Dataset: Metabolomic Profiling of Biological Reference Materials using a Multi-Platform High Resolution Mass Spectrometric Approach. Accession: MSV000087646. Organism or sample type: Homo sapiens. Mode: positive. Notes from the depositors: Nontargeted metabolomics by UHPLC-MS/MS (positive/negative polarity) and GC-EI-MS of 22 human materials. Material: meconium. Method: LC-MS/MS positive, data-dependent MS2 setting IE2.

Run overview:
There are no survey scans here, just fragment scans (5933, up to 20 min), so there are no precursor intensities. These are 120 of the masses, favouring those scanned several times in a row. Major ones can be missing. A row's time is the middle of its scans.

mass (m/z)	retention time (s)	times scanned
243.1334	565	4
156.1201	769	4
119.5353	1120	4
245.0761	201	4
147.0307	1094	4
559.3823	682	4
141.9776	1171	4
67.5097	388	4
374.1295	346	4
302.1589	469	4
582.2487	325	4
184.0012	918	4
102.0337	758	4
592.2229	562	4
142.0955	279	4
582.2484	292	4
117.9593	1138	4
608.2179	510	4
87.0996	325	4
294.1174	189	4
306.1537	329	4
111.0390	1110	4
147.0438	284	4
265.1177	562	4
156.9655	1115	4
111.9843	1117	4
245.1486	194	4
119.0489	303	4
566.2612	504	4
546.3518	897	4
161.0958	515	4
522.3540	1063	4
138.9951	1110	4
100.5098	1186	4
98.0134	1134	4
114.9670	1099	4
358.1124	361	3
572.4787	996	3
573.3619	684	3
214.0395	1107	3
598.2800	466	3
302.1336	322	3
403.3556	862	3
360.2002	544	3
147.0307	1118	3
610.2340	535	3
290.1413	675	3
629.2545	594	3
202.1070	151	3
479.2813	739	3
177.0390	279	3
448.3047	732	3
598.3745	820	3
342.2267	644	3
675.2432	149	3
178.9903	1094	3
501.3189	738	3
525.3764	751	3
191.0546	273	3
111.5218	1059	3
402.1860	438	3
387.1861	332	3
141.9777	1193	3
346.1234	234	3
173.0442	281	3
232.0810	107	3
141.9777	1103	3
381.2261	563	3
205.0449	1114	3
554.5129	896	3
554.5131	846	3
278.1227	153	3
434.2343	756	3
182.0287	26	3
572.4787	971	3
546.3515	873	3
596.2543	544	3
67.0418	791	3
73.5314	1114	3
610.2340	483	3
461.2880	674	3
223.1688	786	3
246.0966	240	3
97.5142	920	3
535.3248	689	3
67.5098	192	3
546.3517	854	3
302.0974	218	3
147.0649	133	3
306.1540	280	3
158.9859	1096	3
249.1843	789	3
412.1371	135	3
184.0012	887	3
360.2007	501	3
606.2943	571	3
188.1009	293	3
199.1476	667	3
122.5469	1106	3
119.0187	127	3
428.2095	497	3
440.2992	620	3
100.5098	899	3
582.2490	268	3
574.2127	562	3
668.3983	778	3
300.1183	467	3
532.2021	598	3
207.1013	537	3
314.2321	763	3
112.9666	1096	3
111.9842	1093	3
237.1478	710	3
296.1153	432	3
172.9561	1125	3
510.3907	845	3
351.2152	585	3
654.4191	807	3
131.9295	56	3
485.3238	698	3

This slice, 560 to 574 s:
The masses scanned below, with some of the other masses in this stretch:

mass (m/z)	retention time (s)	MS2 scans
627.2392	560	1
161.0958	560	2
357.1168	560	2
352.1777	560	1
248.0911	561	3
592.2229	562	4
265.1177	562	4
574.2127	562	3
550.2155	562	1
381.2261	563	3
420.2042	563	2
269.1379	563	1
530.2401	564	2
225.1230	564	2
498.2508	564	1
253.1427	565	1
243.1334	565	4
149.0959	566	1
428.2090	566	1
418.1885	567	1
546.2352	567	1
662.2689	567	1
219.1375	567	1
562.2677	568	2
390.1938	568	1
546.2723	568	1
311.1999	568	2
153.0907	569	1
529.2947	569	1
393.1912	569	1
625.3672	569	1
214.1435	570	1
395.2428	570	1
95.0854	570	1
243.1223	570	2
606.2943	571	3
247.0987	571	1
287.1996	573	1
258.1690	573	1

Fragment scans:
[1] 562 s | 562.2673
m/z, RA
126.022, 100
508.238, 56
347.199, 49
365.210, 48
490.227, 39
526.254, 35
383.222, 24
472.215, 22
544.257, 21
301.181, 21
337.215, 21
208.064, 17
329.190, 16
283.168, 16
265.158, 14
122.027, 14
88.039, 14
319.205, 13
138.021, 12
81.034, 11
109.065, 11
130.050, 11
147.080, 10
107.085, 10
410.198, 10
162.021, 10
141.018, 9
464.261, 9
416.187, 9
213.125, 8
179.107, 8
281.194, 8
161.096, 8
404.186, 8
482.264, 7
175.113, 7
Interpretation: Best ion formula, uncertain: C26H44NO10S+.
Peaks: 81.034 C5H5O+; 88.039 C3H6NO2+; 107.085 C8H11+; 109.065 C7H9O+; 122.027 C3H8NO2S+; 126.022 C2H8NO3S+; 130.050 C5H8NO3+; 138.021 C3H8NO3S+; 141.018 C6H5O4+; 147.080 C10H11O+; 161.096 C11H13O+; 162.021 C5H8NO3S+; 179.107 C11H15O2+; 208.064 C7H14NO4S+; 265.158 C19H21O+; 281.194 C17H29OS+; 283.168 C19H23O2+; 319.205 C23H27O+; 337.215 C23H29O2+; 347.199 C24H27O2+; 365.210 C24H29O3+; 383.222 C24H31O4+; 410.198 C21H32NO5S+ (loss of C5H12O5); 416.187 C23H30NO4S+; 472.215 C26H34NO5S+; 544.257 C26H42NO9S+ (loss of H2O)

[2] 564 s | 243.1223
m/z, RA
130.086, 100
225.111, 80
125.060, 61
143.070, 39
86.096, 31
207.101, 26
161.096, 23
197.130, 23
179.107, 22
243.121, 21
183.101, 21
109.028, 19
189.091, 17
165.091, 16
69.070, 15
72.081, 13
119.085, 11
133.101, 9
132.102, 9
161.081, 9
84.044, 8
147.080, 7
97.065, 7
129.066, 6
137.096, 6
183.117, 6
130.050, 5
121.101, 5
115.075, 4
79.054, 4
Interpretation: Mass differences fit H2O to 225.111, 2 H2O to 207.101, C2H4O2 to 183.101, CH2O2 + H2O to 179.107. Fragments with one fitting formula: 161.081 C7H13O4+, 143.070 C7H11O3+, 137.096 C9H13O+, 133.101 C10H13+, 132.102 C6H14NO2+, 125.060 C7H9O2+, 119.085 C9H11+, 109.028 C6H5O2+, 97.065 C6H9O+, 86.096 C5H12N+, 84.044 C4H6NO+, 72.081 C4H10N+, 69.070 C5H9+. Often a marker: 86.096 (leucine or isoleucine immonium); isomers are possible. No confident formula. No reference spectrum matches.

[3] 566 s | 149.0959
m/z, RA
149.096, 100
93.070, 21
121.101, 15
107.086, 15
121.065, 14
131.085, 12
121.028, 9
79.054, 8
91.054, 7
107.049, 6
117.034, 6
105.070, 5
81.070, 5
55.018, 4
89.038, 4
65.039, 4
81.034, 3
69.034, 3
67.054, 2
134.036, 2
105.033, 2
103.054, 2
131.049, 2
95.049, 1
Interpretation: The ion is C10H13O+.
Peaks: 55.018 C3H3O+ (loss of C7H10); 65.039 C5H5+ (loss of C5H8O); 67.054 C5H7+ (loss of C5H6O); 69.034 C4H5O+ (loss of C6H8); 79.054 C6H7+ (loss of C4H6O); 81.034 C5H5O+ (loss of C5H8); 81.070 C6H9+ (loss of C4H4O); 89.038 C7H5+ (loss of C3H8O); 91.054 C7H7+ (loss of C3H6O); 93.070 C7H9+ (loss of C3H4O); 95.049 C6H7O+ (loss of C4H6); 103.054 C8H7+ (loss of C2H6O); 105.033 C7H5O+ (loss of C3H8); 105.070 C8H9+ (loss of C2H4O); 107.049 C7H7O+ (loss of C3H6); 107.086 C8H11+ (loss of C2H2O); 121.065 C8H9O+ (loss of C2H4); 121.101 C9H13+ (loss of CO); 131.085 C10H11+ (loss of H2O); 149.096 C10H13O+ (precursor)

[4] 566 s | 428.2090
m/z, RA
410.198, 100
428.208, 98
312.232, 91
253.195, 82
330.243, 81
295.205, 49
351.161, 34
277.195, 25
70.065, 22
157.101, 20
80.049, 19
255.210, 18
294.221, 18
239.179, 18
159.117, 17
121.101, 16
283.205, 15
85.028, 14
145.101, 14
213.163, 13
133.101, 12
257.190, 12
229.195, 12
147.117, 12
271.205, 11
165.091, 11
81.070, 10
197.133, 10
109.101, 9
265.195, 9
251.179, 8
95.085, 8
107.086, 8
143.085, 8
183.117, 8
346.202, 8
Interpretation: Mass differences fit H2O to 410.198. Candidate ion formulas, none certain: C24H31ClN3O2+ 0.87. The first would be C24H30ClN3O2 as [M+H]+. Under C24H31ClN3O2+: fragment formulas: 410.198 C24H29ClN3O+, 351.161 C22H24ClN2+, 312.232 C21H30NO+, 295.205 C21H27O+, 294.221 C21H28N+, 283.205 C20H27O+, 277.195 C21H25+, 271.205 C19H27O+, 265.195 C20H25+, 257.190 C18H25O+, 255.210 C19H27+, 253.195 C19H25+, 251.179 C19H23+, 239.179 C18H23+, 229.195 C17H25+, 213.163 C16H21+, 197.133 C15H17+, 183.117 C14H15+, 165.091 C10H13O2+, 159.117 C12H15+, 157.101 C12H13+, 147.117 C11H15+, 145.101 C11H13+, 143.085 C11H11+, 133.101 C10H13+, 121.101 C9H13+, 109.101 C8H13+, 107.086 C8H11+, 95.085 C7H11+, 85.028 C4H5O2+, 81.070 C6H9+, 80.049 C5H6N+, 70.065 C4H8N+. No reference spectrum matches.

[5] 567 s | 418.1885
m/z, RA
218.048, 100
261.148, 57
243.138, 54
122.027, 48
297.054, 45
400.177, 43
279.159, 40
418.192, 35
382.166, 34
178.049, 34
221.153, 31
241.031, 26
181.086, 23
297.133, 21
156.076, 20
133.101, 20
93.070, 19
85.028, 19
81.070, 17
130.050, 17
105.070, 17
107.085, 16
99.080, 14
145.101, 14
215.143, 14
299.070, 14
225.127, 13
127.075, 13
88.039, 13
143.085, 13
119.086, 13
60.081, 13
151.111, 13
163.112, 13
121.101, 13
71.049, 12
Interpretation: Best ion formula, uncertain: C19H32NO7S+.
Peaks: 60.081 C3H10N+; 71.049 C4H7O+; 81.070 C6H9+; 85.028 C4H5O2+; 88.039 C3H6NO2+; 93.070 C7H9+; 99.080 C6H11O+; 105.070 C8H9+; 107.085 C8H11+; 119.086 C9H11+; 121.101 C9H13+; 122.027 C3H8NO2S+; 127.075 C7H11O2+; 130.050 C5H8NO3+; 133.101 C10H13+; 143.085 C11H11+; 145.101 C11H13+; 151.111 C10H15O+; 163.112 C11H15O+; 178.049 C9H8NO3+; 181.086 C10H13O3+; 215.143 C15H19O+; 218.048 C8H12NO4S+; 221.153 C14H21O2+ (loss of C5H11NO5S); 225.127 C16H17O+; 243.138 C16H19O2+; 261.148 C16H21O3+; 279.159 C16H23O4+ (loss of C3H9NO3S); 297.133 C15H21O6+ (loss of C4H11NOS); 418.192 C19H32NO7S+ (precursor)

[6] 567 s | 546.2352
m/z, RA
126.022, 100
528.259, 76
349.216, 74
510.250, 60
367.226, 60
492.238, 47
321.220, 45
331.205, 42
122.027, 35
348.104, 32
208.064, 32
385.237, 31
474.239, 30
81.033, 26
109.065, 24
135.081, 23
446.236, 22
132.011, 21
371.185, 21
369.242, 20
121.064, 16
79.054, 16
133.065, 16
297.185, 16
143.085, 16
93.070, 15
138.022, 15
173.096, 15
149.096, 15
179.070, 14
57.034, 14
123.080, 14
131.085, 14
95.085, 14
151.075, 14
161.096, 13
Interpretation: Fragments with one fitting formula: 149.096 C10H13O+, 143.085 C11H11+, 135.081 C9H11O+, 131.085 C10H11+, 123.080 C8H11O+, 121.064 C8H9O+, 109.065 C7H9O+, 95.085 C7H11+, 93.070 C7H9+, 81.033 C5H5O+, 79.054 C6H7+, 57.034 C3H5O+. No confident formula. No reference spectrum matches.

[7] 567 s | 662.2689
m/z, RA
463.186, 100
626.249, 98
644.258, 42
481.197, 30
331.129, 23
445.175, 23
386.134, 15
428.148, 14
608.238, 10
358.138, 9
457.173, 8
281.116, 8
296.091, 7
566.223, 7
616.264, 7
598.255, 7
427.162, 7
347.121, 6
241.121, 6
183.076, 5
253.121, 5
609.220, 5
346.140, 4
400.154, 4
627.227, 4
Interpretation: Mass differences fit H2O to 644.258, 2 H2O to 626.249. Candidate ion formulas, none certain: C33H39F3N3O8+ 0.40; C35H40N3O10+ 0.20. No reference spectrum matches.

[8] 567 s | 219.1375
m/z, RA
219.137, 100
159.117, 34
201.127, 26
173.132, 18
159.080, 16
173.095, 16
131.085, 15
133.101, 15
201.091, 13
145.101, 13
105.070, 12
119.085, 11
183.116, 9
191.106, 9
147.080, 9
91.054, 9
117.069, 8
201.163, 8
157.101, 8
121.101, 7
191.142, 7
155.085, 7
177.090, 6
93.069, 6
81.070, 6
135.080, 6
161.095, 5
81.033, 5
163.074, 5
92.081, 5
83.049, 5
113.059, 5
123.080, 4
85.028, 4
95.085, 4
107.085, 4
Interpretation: Level 4: C14H19O2+.
Peaks: 81.033 C5H5O+ (loss of C9H14O); 81.070 C6H9+ (loss of C8H10O2); 83.049 C5H7O+ (loss of C9H12O); 85.028 C4H5O2+ (loss of C10H14); 91.054 C7H7+ (loss of C7H12O2); 93.069 C7H9+ (loss of C7H10O2); 95.085 C7H11+ (loss of C7H8O2); 105.070 C8H9+ (loss of C6H10O2); 107.085 C8H11+ (loss of C6H8O2); 113.059 C6H9O2+ (loss of C8H10); 117.069 C9H9+ (loss of C5H10O2); 119.085 C9H11+ (loss of C5H8O2); 121.101 C9H13+ (loss of C5H6O2); 123.080 C8H11O+ (loss of C6H8O); 131.085 C10H11+ (loss of C4H8O2); 133.101 C10H13+ (loss of C4H6O2); 135.080 C9H11O+ (loss of C5H8O); 145.101 C11H13+ (loss of C3H6O2); 147.080 C10H11O+ (loss of C4H8O); 155.085 C12H11+; 157.101 C12H13+ (loss of C2H6O2); 159.080 C11H11O+ (loss of C3H8O); 159.117 C12H15+ (loss of C2H4O2); 161.095 C11H13O+ (loss of C3H6O); 173.095 C12H13O+ (loss of C2H6O); 173.132 C13H17+ (loss of CH2O2); 177.090 C11H13O2+ (loss of C3H6); 183.116 C14H15+ (loss of 2 H2O); 191.106 C12H15O2+ (loss of C2H4); 201.127 C14H17O+ (loss of H2O); 219.137 C14H19O2+ (precursor)

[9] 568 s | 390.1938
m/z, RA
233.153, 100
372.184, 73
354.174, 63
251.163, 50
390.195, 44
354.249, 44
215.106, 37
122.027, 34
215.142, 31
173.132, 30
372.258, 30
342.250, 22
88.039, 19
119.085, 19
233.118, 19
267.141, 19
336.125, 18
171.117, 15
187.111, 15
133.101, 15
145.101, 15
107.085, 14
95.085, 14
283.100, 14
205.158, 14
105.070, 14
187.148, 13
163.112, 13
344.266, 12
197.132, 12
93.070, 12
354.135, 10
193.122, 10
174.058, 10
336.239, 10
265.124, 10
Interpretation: Best ion formula, uncertain: C18H32NO6S+.
Peaks: 88.039 C3H6NO2+; 93.070 C7H9+; 95.085 C7H11+; 105.070 C8H9+; 107.085 C8H11+; 119.085 C9H11+; 122.027 C3H8NO2S+; 133.101 C10H13+; 145.101 C11H13+; 163.112 C11H15O+; 171.117 C13H15+; 173.132 C13H17+; 174.058 C7H12NO2S+; 187.111 C13H15O+; 187.148 C14H19+; 193.122 C12H17O2+ (loss of C6H15NO4S); 197.132 C15H17+; 205.158 C14H21O+ (loss of C4H11NO5S); 215.142 C15H19O+; 233.153 C15H21O2+; 265.124 C15H21O2S+; 267.141 C15H23O2S+ (loss of C3H9NO4); 354.174 C18H28NO4S+ (loss of 2 H2O); 372.184 C18H30NO5S+ (loss of H2O); 390.195 C18H32NO6S+ (precursor)

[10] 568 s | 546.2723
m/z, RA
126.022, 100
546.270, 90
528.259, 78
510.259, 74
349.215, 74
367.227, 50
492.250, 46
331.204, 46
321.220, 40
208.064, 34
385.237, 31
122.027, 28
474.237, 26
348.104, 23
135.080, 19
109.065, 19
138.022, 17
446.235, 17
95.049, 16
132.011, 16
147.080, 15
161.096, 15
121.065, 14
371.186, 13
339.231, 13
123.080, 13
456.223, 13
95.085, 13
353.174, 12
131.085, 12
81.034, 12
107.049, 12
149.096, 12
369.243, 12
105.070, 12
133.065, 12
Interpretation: Best ion formula, uncertain: C26H44NO9S+. Class: Steroids and steroid derivatives.
Peaks: 81.034 C5H5O+; 95.049 C6H7O+; 95.085 C7H11+; 105.070 C8H9+; 107.049 C7H7O+; 109.065 C7H9O+; 121.065 C8H9O+; 122.027 C3H8NO2S+; 123.080 C8H11O+; 126.022 C2H8NO3S+; 131.085 C10H11+; 132.011 C4H6NO2S+; 133.065 C9H9O+; 135.080 C9H11O+; 138.022 C3H8NO3S+; 147.080 C10H11O+; 149.096 C10H13O+; 161.096 C11H13O+; 208.064 C7H14NO4S+; 321.220 C23H29O+; 331.204 C24H27O+; 339.231 C23H31O2+; 349.215 C24H29O2+; 367.227 C24H31O3+; 369.243 C24H33O3+; 385.237 C24H33O4+; 446.235 C25H36NO4S+; 456.223 C22H34NO9+ (loss of C4H10S); 546.270 C26H44NO9S+ (precursor)

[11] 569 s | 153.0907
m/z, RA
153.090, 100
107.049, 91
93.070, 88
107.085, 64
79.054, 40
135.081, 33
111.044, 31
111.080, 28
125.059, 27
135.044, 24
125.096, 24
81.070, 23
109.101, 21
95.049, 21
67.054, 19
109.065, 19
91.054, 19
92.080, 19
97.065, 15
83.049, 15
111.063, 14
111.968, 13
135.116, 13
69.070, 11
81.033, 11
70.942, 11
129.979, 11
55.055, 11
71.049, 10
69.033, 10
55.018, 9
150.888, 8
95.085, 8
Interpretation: The ion is C9H13O2+.
Peaks: 55.018 C3H3O+ (loss of C6H10O); 55.055 C4H7+ (loss of C5H6O2); 67.054 C5H7+ (loss of C4H6O2); 69.033 C4H5O+ (loss of C5H8O); 69.070 C5H9+ (loss of C4H4O2); 71.049 C4H7O+ (loss of C5H6O); 79.054 C6H7+ (loss of C3H6O2); 81.033 C5H5O+ (loss of C4H8O); 81.070 C6H9+ (loss of C3H4O2); 83.049 C5H7O+ (loss of C4H6O); 91.054 C7H7+ (loss of C2H6O2); 93.070 C7H9+ (loss of C2H4O2); 95.049 C6H7O+ (loss of C3H6O); 95.085 C7H11+ (loss of C2H2O2); 97.065 C6H9O+ (loss of C3H4O); 107.049 C7H7O+ (loss of C2H6O); 107.085 C8H11+ (loss of CH2O2); 109.065 C7H9O+ (loss of C2H4O); 109.101 C8H13+ (loss of CO2); 111.044 C6H7O2+ (loss of C3H6); 111.080 C7H11O+ (loss of C2H2O); 125.059 C7H9O2+ (loss of C2H4); 125.096 C8H13O+ (loss of CO); 135.081 C9H11O+ (loss of H2O); 153.090 C9H13O2+ (precursor)

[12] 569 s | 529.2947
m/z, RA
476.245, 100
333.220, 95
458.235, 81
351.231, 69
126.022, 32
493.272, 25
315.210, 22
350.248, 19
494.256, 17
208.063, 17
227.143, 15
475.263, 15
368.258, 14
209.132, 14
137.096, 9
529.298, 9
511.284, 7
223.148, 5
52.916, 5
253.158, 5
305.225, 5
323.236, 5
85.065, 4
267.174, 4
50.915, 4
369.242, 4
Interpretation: Best ion formula, uncertain: C26H45N2O7S+. Class: Steroids and steroid derivatives.
Peaks: 85.065 C5H9O+; 126.022 C2H8NO3S+; 137.096 C9H13O+; 208.063 C7H14NO4S+; 227.143 C16H19O+; 350.248 C24H32NO+; 368.258 C24H34NO2+; 458.235 C26H36NO4S+; 475.263 C26H39N2O4S+ (loss of 3 H2O); 476.245 C26H38NO5S+ (loss of 2 H2O + NH3); 493.272 C26H41N2O5S+ (loss of 2 H2O); 494.256 C26H40NO6S+ (loss of H2O + NH3); 511.284 C26H43N2O6S+ (loss of H2O); 529.298 C26H45N2O7S+ (precursor)

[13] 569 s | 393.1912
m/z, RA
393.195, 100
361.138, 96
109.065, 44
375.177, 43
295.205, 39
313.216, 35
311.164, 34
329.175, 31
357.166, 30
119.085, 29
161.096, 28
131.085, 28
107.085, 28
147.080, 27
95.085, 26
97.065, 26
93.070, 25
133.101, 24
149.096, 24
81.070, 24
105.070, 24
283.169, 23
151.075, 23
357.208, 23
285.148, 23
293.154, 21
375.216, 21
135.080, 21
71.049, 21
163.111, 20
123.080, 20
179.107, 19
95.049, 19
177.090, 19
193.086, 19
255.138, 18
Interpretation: Mass differences fit CH2O2 + H2O to 329.175. Fragments with one fitting formula: 149.096 C10H13O+, 135.080 C9H11O+, 133.101 C10H13+, 131.085 C10H11+, 123.080 C8H11O+, 119.085 C9H11+, 109.065 C7H9O+, 107.085 C8H11+, 105.070 C8H9+, 97.065 C6H9O+, 95.085 C7H11+, 95.049 C6H7O+, 93.070 C7H9+, 81.070 C6H9+, 71.049 C4H7O+. No confident formula. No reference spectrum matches.

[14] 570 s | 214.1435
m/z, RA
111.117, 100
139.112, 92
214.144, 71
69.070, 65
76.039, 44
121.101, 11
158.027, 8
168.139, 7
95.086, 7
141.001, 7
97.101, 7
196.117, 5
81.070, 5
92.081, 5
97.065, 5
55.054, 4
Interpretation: The ion is C11H20NO3+. Class: Carboxylic acids and derivatives.
Peaks: 55.054 C4H7+ (loss of C7H13NO3); 69.070 C5H9+ (loss of C6H11NO3); 76.039 C2H6NO2+ (loss of C9H14O); 81.070 C6H9+ (loss of C5H11NO3); 95.086 C7H11+ (loss of C4H9NO3); 97.065 C6H9O+ (loss of C5H11NO2); 97.101 C7H13+ (loss of C4H7NO3); 111.117 C8H15+ (loss of C3H5NO3); 121.101 C9H13+ (loss of C2H7NO3); 139.112 C9H15O+ (loss of C2H5NO2); 168.139 C10H18NO+ (loss of CH2O2); 214.144 C11H20NO3+ (precursor)

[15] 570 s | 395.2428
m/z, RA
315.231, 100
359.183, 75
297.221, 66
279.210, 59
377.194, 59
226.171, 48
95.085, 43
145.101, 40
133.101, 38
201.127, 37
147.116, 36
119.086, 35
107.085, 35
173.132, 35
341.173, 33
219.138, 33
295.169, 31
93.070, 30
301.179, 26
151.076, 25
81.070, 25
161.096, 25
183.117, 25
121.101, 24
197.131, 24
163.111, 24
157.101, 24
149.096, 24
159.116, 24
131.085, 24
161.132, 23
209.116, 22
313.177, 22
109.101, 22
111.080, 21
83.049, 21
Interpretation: Fragments with one fitting formula: 173.132 C13H17+, 163.111 C11H15O+, 161.132 C12H17+, 159.116 C12H15+, 157.101 C12H13+, 151.076 C9H11O2+, 149.096 C10H13O+, 147.116 C11H15+, 145.101 C11H13+, 133.101 C10H13+, 131.085 C10H11+, 121.101 C9H13+, 119.086 C9H11+, 111.080 C7H11O+, 109.101 C8H13+, 107.085 C8H11+, 95.085 C7H11+, 93.070 C7H9+, 83.049 C5H7O+, 81.070 C6H9+. No confident formula. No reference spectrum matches.

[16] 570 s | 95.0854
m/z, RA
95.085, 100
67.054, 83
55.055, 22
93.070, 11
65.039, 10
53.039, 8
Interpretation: The ion is C7H11+.
Peaks: 53.039 C4H5+ (loss of C3H6); 55.055 C4H7+ (loss of C3H4); 65.039 C5H5+ (loss of C2H6); 67.054 C5H7+ (loss of C2H4); 95.085 C7H11+ (precursor)

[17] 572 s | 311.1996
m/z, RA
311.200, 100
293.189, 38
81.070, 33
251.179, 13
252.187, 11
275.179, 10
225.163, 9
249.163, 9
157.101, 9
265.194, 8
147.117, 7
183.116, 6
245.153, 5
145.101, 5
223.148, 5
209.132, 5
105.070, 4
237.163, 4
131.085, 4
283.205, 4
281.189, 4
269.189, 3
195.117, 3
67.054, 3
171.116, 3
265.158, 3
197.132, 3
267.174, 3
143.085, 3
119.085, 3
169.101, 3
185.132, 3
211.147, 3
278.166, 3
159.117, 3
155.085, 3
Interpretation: The ion is C21H27O2+. Class: Steroids and steroid derivatives.
Ranked candidates for C21H30O4 [M+H-2H2O]+: 0.05 CC(=O)C1(O)CCC2C3C(O)CC4=CC(O)C=CC4(C)C3CCC21C; 0.05 CC1=C(C=CC2=CCCC3(C)C2CCC3(O)C(=O)CO)CC(O)CC1; 0.05 CC12CCC=CC1=CCC1C2C(O)CC2(C)C1CCC2(O)C(=O)CO; 0.85 not listed
Peaks: 67.054 C5H7+; 81.070 C6H9+; 105.070 C8H9+; 119.085 C9H11+ (loss of C12H16O2); 131.085 C10H11+ (loss of C11H16O2); 143.085 C11H11+ (loss of C10H16O2); 145.101 C11H13+ (loss of C10H14O2); 147.117 C11H15+ (loss of C10H12O2); 155.085 C12H11+ (loss of C9H16O2); 157.101 C12H13+ (loss of C9H14O2); 159.117 C12H15+ (loss of C9H12O2); 169.101 C13H13+ (loss of C8H14O2); 171.116 C13H15+ (loss of C8H12O2); 183.116 C14H15+ (loss of C7H12O2); 185.132 C14H17+ (loss of C7H10O2); 195.117 C15H15+ (loss of C6H12O2); 197.132 C15H17+ (loss of C6H10O2); 209.132 C16H17+ (loss of C5H10O2); 211.147 C16H19+ (loss of C5H8O2); 223.148 C17H19+ (loss of C4H8O2); 225.163 C17H21+ (loss of C4H6O2); 237.163 C18H21+ (loss of C3H6O2); 245.153 C16H21O2+ (loss of C5H6); 249.163 C19H21+ (loss of C2H6O2); 251.179 C19H23+ (loss of C2H4O2); 252.187 C19H24+•; 265.158 C19H21O+ (loss of C2H6O); 265.194 C20H25+ (loss of CH2O2); 267.174 C19H23O+ (loss of C2H4O); 269.189 C19H25O+ (loss of C2H2O); 275.179 C21H23+ (loss of 2 H2O); 281.189 C20H25O+ (loss of CH2O); 283.205 C20H27O+ (loss of CO); 293.189 C21H25O+ (loss of H2O); 311.200 C21H27O2+ (precursor)

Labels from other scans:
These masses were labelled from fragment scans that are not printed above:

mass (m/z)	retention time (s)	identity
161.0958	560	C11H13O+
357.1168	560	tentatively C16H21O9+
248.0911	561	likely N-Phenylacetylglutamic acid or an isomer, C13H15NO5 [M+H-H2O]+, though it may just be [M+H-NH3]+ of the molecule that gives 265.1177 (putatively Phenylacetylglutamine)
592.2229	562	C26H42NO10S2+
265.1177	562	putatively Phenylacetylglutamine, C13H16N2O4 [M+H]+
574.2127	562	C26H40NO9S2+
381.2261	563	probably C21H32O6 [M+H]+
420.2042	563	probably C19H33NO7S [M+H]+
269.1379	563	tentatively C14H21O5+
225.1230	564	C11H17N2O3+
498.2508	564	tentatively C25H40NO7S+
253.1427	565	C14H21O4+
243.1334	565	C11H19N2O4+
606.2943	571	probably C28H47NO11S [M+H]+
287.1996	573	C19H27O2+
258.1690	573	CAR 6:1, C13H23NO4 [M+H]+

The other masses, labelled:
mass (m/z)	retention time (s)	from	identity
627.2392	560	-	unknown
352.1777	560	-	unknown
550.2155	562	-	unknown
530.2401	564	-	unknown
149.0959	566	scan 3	C10H13O+
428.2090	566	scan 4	unknown
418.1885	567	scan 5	tentatively C19H32NO7S+
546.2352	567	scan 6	unknown
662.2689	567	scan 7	unknown
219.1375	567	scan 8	C14H19O2+
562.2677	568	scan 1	tentatively C26H44NO10S+
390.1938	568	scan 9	tentatively C18H32NO6S+
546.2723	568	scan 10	tentatively C26H44NO9S+
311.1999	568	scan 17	C21H27O2+
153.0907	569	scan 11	C9H13O2+
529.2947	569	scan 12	tentatively C26H45N2O7S+
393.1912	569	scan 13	unknown
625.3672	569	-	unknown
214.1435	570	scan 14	C11H20NO3+
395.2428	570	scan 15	unknown
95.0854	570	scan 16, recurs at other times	C7H11+ (perhaps background, or a peak's tail)
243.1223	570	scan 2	unknown
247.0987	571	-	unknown